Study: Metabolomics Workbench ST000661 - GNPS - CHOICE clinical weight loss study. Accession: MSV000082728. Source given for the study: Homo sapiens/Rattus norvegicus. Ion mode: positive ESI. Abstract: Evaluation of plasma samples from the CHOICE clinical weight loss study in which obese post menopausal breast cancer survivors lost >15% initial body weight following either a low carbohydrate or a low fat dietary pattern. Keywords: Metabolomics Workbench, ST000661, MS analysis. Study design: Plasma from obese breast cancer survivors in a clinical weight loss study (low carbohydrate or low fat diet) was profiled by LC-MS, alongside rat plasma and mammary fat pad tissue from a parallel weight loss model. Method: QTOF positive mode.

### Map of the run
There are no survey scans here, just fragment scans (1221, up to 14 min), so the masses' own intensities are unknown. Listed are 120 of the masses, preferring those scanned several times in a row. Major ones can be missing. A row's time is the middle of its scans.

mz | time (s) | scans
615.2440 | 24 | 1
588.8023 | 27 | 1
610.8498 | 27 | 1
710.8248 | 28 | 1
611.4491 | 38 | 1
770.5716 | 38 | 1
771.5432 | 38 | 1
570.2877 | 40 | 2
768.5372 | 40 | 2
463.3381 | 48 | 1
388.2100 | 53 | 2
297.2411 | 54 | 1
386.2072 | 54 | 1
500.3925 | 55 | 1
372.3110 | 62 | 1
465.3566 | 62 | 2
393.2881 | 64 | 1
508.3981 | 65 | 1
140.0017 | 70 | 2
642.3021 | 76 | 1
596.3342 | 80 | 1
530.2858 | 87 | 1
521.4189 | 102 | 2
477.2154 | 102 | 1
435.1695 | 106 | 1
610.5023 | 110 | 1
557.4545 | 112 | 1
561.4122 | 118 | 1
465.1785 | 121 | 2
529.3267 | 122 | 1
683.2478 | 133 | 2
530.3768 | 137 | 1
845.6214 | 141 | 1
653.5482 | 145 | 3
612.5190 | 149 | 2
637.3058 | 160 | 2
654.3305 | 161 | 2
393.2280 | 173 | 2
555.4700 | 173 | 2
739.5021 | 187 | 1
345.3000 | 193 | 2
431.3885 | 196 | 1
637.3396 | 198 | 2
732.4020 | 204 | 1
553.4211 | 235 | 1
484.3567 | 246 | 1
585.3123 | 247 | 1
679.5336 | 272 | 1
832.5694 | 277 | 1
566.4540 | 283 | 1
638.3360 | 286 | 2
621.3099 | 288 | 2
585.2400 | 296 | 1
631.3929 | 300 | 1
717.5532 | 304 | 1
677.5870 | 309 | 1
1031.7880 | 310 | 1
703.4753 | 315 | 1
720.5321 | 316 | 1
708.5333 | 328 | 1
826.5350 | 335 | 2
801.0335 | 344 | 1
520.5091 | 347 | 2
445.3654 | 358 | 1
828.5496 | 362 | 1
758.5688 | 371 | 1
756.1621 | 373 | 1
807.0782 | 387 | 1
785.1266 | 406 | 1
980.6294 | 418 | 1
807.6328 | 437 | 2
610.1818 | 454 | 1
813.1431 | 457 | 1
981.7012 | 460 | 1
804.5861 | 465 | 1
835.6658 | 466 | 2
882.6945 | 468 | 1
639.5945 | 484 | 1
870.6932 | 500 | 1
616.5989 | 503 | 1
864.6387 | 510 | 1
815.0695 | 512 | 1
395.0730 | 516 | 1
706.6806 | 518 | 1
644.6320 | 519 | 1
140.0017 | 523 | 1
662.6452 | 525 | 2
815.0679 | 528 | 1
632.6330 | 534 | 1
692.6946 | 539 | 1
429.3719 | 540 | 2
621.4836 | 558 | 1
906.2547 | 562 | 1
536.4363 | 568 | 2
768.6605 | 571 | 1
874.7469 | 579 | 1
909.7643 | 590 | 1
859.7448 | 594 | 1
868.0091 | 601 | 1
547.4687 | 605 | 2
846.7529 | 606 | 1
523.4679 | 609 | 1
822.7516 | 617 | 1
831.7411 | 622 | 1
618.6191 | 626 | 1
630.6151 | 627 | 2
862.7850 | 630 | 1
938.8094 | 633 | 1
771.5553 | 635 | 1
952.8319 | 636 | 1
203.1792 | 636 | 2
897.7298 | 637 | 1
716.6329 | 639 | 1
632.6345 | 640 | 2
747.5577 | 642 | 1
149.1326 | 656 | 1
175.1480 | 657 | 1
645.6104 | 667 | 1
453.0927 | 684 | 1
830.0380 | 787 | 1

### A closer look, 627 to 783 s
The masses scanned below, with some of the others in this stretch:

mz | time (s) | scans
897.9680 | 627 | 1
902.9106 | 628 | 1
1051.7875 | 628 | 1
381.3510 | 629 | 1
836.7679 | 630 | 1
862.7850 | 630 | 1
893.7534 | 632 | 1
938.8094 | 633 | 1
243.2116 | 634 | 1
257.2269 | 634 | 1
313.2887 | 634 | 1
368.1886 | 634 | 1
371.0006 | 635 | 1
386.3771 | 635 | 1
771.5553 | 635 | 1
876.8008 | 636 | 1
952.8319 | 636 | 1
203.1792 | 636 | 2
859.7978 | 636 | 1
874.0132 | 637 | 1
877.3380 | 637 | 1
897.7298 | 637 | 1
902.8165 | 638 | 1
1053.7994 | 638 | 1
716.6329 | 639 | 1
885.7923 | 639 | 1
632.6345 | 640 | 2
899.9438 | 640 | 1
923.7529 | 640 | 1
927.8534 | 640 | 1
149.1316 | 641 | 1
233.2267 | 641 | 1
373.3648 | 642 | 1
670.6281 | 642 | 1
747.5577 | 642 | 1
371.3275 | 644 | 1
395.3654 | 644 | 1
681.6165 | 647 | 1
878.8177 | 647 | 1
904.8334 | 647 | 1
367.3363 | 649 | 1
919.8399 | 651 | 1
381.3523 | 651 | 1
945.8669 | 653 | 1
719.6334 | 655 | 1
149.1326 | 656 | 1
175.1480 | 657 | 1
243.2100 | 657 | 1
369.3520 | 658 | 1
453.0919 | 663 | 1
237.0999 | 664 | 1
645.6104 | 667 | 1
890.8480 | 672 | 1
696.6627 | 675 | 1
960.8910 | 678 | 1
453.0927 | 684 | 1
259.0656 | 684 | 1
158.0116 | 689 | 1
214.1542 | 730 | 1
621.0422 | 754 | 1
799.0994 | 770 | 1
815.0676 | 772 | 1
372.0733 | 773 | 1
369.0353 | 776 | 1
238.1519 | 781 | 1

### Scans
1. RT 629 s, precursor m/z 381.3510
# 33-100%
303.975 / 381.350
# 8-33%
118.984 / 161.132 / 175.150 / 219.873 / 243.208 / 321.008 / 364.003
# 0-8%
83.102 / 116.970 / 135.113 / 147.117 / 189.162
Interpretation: By mass alone: 161.132 C12H17+, 147.117 C11H15+, 135.113 C5H15N2O2+.

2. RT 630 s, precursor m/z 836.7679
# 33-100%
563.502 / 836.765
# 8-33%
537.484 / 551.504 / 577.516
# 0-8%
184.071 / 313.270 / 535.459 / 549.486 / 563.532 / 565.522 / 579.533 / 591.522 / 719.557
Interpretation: The ion is C52H102NO6+. (p = 1.00)

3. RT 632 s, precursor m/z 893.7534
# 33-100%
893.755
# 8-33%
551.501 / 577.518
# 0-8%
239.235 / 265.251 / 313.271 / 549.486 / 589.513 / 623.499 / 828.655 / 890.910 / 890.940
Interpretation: Ion formula probably C56H102NaO6+.

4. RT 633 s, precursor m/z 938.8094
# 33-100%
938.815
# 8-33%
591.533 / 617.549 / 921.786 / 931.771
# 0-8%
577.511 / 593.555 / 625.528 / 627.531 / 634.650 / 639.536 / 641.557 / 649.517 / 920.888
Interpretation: Ion formula probably C60H108NO6+. (p = 0.79)

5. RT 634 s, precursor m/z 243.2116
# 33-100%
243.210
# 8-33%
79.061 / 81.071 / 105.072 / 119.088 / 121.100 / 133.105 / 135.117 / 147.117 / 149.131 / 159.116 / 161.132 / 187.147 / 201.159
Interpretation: The ion is C18H27+. This scan alone may not settle the call.

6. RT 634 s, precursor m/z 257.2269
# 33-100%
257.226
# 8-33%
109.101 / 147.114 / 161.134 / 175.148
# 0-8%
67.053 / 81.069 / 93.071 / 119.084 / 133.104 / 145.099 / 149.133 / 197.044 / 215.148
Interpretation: Ion formula probably C19H29+. This scan alone may not settle the call. (p = 0.88)

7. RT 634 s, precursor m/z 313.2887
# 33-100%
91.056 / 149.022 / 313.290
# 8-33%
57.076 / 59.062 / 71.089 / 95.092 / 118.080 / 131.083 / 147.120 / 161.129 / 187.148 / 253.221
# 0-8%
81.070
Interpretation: Ion formula probably C23H37+. This scan alone may not settle the call.

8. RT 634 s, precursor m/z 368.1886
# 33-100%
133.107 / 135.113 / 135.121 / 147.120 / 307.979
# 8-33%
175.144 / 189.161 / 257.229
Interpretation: Ion formula probably C19H30NO4S+. Some main peaks are unassigned, so the spectrum may be mixed.

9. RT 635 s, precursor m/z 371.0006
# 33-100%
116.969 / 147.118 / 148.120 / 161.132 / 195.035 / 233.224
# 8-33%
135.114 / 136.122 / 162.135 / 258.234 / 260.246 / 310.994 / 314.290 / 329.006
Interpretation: By mass alone: 161.132 C12H17+, 147.118 C11H15+.

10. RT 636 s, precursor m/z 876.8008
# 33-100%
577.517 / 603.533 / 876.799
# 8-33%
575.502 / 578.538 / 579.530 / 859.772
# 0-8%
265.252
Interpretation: Fragments: 603.533 C39H71O4+, 577.517 C37H69O4+, 575.502 C37H67O4+. [M+NH4]+ of TG 52:2, C55H102O6 (rule-based lipid annotation).

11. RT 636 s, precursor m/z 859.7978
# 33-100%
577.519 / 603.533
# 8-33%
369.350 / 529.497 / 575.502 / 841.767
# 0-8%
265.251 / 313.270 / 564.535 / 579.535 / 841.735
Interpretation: Ion formula probably C55H104NO5+. What was isolated is the M+1 isotope of that ion. (p = 0.51)

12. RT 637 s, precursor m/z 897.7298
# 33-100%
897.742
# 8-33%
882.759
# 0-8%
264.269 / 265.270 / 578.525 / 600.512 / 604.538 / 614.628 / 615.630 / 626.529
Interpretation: Elutes with scan 10, and the two masses fit one molecule, C55H102O6, as [M+NH4]+ there and [M+K]+ here. The ion is then C55H102KO6+.

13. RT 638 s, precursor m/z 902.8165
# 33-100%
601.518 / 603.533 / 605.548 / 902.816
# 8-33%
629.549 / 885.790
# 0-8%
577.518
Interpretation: Fragments: 885.790 C57H105O6+, 629.549 C41H73O4+, 605.548 C39H73O4+, 603.533 C39H71O4+, 601.518 C39H69O4+, 577.518 C37H69O4+. Lipid: TG 54:3 (C57H104O6, [M+NH4]+).

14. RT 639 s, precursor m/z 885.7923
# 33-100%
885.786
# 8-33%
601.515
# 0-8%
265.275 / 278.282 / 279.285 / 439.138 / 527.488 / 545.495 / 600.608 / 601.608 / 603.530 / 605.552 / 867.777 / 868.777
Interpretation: Elutes with scan 13, and the two masses fit one molecule, C57H104O6, as [M+NH4]+ there and [M+H]+ here. So this ion is probably C57H105O6+.

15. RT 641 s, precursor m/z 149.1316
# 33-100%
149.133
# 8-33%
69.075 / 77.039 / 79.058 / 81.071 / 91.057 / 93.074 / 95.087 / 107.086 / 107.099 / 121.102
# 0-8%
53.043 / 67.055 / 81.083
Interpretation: The ion is C11H17+.

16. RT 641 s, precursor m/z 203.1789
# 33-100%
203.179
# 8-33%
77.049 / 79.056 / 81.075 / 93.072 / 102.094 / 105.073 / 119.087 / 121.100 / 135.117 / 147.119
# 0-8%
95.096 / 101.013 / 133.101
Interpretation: The ion is C15H23+.

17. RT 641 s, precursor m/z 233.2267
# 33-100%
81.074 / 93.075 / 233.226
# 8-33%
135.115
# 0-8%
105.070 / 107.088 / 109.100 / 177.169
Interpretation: Ion formula probably C17H29+.

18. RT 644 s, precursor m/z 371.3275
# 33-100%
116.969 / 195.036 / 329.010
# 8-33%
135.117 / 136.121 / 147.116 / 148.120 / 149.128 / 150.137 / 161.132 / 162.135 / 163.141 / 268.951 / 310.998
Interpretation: By mass alone: 149.128 C6H17N2O2+, 135.117 C10H15+.

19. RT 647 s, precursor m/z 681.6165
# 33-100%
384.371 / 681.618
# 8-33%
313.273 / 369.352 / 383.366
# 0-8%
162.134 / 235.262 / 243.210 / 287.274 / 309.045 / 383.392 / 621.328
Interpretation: Candidate ion formulas, none certain: C41H81N2O5+, score 0.13.

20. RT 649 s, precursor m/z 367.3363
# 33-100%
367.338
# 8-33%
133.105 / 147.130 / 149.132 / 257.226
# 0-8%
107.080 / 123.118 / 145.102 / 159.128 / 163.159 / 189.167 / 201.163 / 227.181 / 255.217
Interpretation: Ion formula probably C27H43+. This scan alone may not settle the call.

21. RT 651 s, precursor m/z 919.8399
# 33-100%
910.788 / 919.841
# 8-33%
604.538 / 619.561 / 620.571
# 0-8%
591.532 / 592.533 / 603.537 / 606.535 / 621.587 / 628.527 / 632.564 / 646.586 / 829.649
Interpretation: The ion is C57H111N2O6+. Another ion of the same compound would help confirm this.

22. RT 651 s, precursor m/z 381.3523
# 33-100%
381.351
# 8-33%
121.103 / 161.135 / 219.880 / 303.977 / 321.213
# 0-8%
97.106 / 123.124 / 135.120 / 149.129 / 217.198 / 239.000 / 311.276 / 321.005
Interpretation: Unknown.

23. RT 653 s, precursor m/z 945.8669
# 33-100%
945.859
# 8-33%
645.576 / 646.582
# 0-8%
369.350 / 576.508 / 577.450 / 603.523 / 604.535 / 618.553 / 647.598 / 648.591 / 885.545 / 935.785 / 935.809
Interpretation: Ion formula probably C60H114NO6+. What was isolated is the M+1 isotope of that ion.

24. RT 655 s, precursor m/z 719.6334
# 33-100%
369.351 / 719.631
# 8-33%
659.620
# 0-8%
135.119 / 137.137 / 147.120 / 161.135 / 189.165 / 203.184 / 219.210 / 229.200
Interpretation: Likely formula C49H82O3 ([M+H]+, ion C49H83O3+). This scan alone may not settle the call. (p = 0.74).
Candidates for C49H82O3 [M+H]+, with the chance of each:
  CCCCCc1oc(CCCCCCCCCCC(=O)OC2CCC3(C)C(=CCC4C3CCC3(C)C(C(C)CCCC(C)C)CCC43)C2)c(C)c1C: 0.14
  CCCc1oc(CCCCCCCCCCCCC(=O)OC2CCC3(C)C(=CCC4C3CCC3(C)C(C(C)CCCC(C)C)CCC43)C2)c(C)c1C: 0.12
  none of these: 0.74

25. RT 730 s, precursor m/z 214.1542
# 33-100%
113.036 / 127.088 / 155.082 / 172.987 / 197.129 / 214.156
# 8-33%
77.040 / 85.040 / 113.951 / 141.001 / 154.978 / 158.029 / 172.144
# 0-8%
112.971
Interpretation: Neutral losses: NH3 to 197.129, C3H9N to 155.082. By mass alone: 172.144 C8H18N3O+, 85.040 C3H5N2O+.

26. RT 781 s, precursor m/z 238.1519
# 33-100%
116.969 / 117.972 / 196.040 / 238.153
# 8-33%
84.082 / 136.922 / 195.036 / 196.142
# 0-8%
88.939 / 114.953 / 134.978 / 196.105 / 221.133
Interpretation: Neutral losses: C2H2O to 196.142. By mass alone: 84.082 C5H10N+.

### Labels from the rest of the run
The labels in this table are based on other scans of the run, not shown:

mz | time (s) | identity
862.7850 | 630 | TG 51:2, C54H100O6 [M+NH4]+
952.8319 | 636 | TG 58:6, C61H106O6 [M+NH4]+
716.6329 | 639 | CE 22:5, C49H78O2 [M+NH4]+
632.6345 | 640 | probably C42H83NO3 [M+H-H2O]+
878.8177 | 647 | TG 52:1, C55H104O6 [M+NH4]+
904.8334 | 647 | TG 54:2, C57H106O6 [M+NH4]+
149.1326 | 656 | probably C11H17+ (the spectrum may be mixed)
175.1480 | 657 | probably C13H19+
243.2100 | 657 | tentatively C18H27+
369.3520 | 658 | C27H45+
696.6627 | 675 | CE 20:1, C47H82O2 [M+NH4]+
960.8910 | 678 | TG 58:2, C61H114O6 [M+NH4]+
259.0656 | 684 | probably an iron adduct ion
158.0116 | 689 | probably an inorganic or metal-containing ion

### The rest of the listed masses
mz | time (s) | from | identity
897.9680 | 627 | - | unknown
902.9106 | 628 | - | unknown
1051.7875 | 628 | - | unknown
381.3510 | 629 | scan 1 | unknown
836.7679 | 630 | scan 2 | C52H102NO6+
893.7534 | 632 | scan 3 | tentatively C56H102NaO6+
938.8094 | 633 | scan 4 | tentatively C60H108NO6+
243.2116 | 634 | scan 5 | probably C18H27+
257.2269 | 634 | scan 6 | tentatively C19H29+
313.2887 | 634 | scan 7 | tentatively C23H37+
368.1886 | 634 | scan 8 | tentatively C19H30NO4S+ (the spectrum may be mixed)
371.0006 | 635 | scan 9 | unknown
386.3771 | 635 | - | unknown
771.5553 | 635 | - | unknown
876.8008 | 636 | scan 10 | TG 52:2, C55H102O6 [M+NH4]+
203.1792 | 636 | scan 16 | probably C15H23+
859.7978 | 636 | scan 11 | perhaps an isotope peak of C55H104NO5+
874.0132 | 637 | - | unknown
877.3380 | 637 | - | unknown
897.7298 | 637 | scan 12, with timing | probably [M+K]+ of the molecule that gives 876.8008 (TG 52:2)
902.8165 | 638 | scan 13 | TG 54:3, C57H104O6 [M+NH4]+
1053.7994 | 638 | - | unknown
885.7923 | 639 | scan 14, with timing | probably [M+H]+ of the molecule that gives 902.8165 (TG 54:3)
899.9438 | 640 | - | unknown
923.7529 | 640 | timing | probably [M+K]+ of the molecule that gives 902.8165 (TG 54:3)
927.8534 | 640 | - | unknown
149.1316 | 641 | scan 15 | probably C11H17+
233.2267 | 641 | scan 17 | tentatively C17H29+
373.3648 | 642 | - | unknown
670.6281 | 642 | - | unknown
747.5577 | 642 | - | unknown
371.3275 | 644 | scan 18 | unknown
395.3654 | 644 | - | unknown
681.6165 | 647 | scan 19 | unknown
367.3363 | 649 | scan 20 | tentatively C27H43+
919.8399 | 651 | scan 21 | probably C57H111N2O6+
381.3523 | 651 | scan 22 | unknown
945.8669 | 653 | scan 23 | perhaps an isotope peak of C60H114NO6+
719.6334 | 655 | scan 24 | probably C49H82O3 [M+H]+
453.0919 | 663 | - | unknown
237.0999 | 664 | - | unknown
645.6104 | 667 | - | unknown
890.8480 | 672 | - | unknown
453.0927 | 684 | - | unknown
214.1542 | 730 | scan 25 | unknown
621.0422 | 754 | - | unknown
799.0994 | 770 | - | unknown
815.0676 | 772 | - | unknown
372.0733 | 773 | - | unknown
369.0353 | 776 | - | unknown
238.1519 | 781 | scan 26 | unknown

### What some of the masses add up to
- At 636 s, 2 masses probably come from one molecule, TG 52:2 (C55H102O6): 876.8008 [M+NH4]+ and 897.7298 [M+K]+.
- At 638 s, 3 masses probably come from one molecule, TG 54:3 (C57H104O6): 902.8165 [M+NH4]+, 885.7923 [M+H]+ and 923.7529 [M+K]+.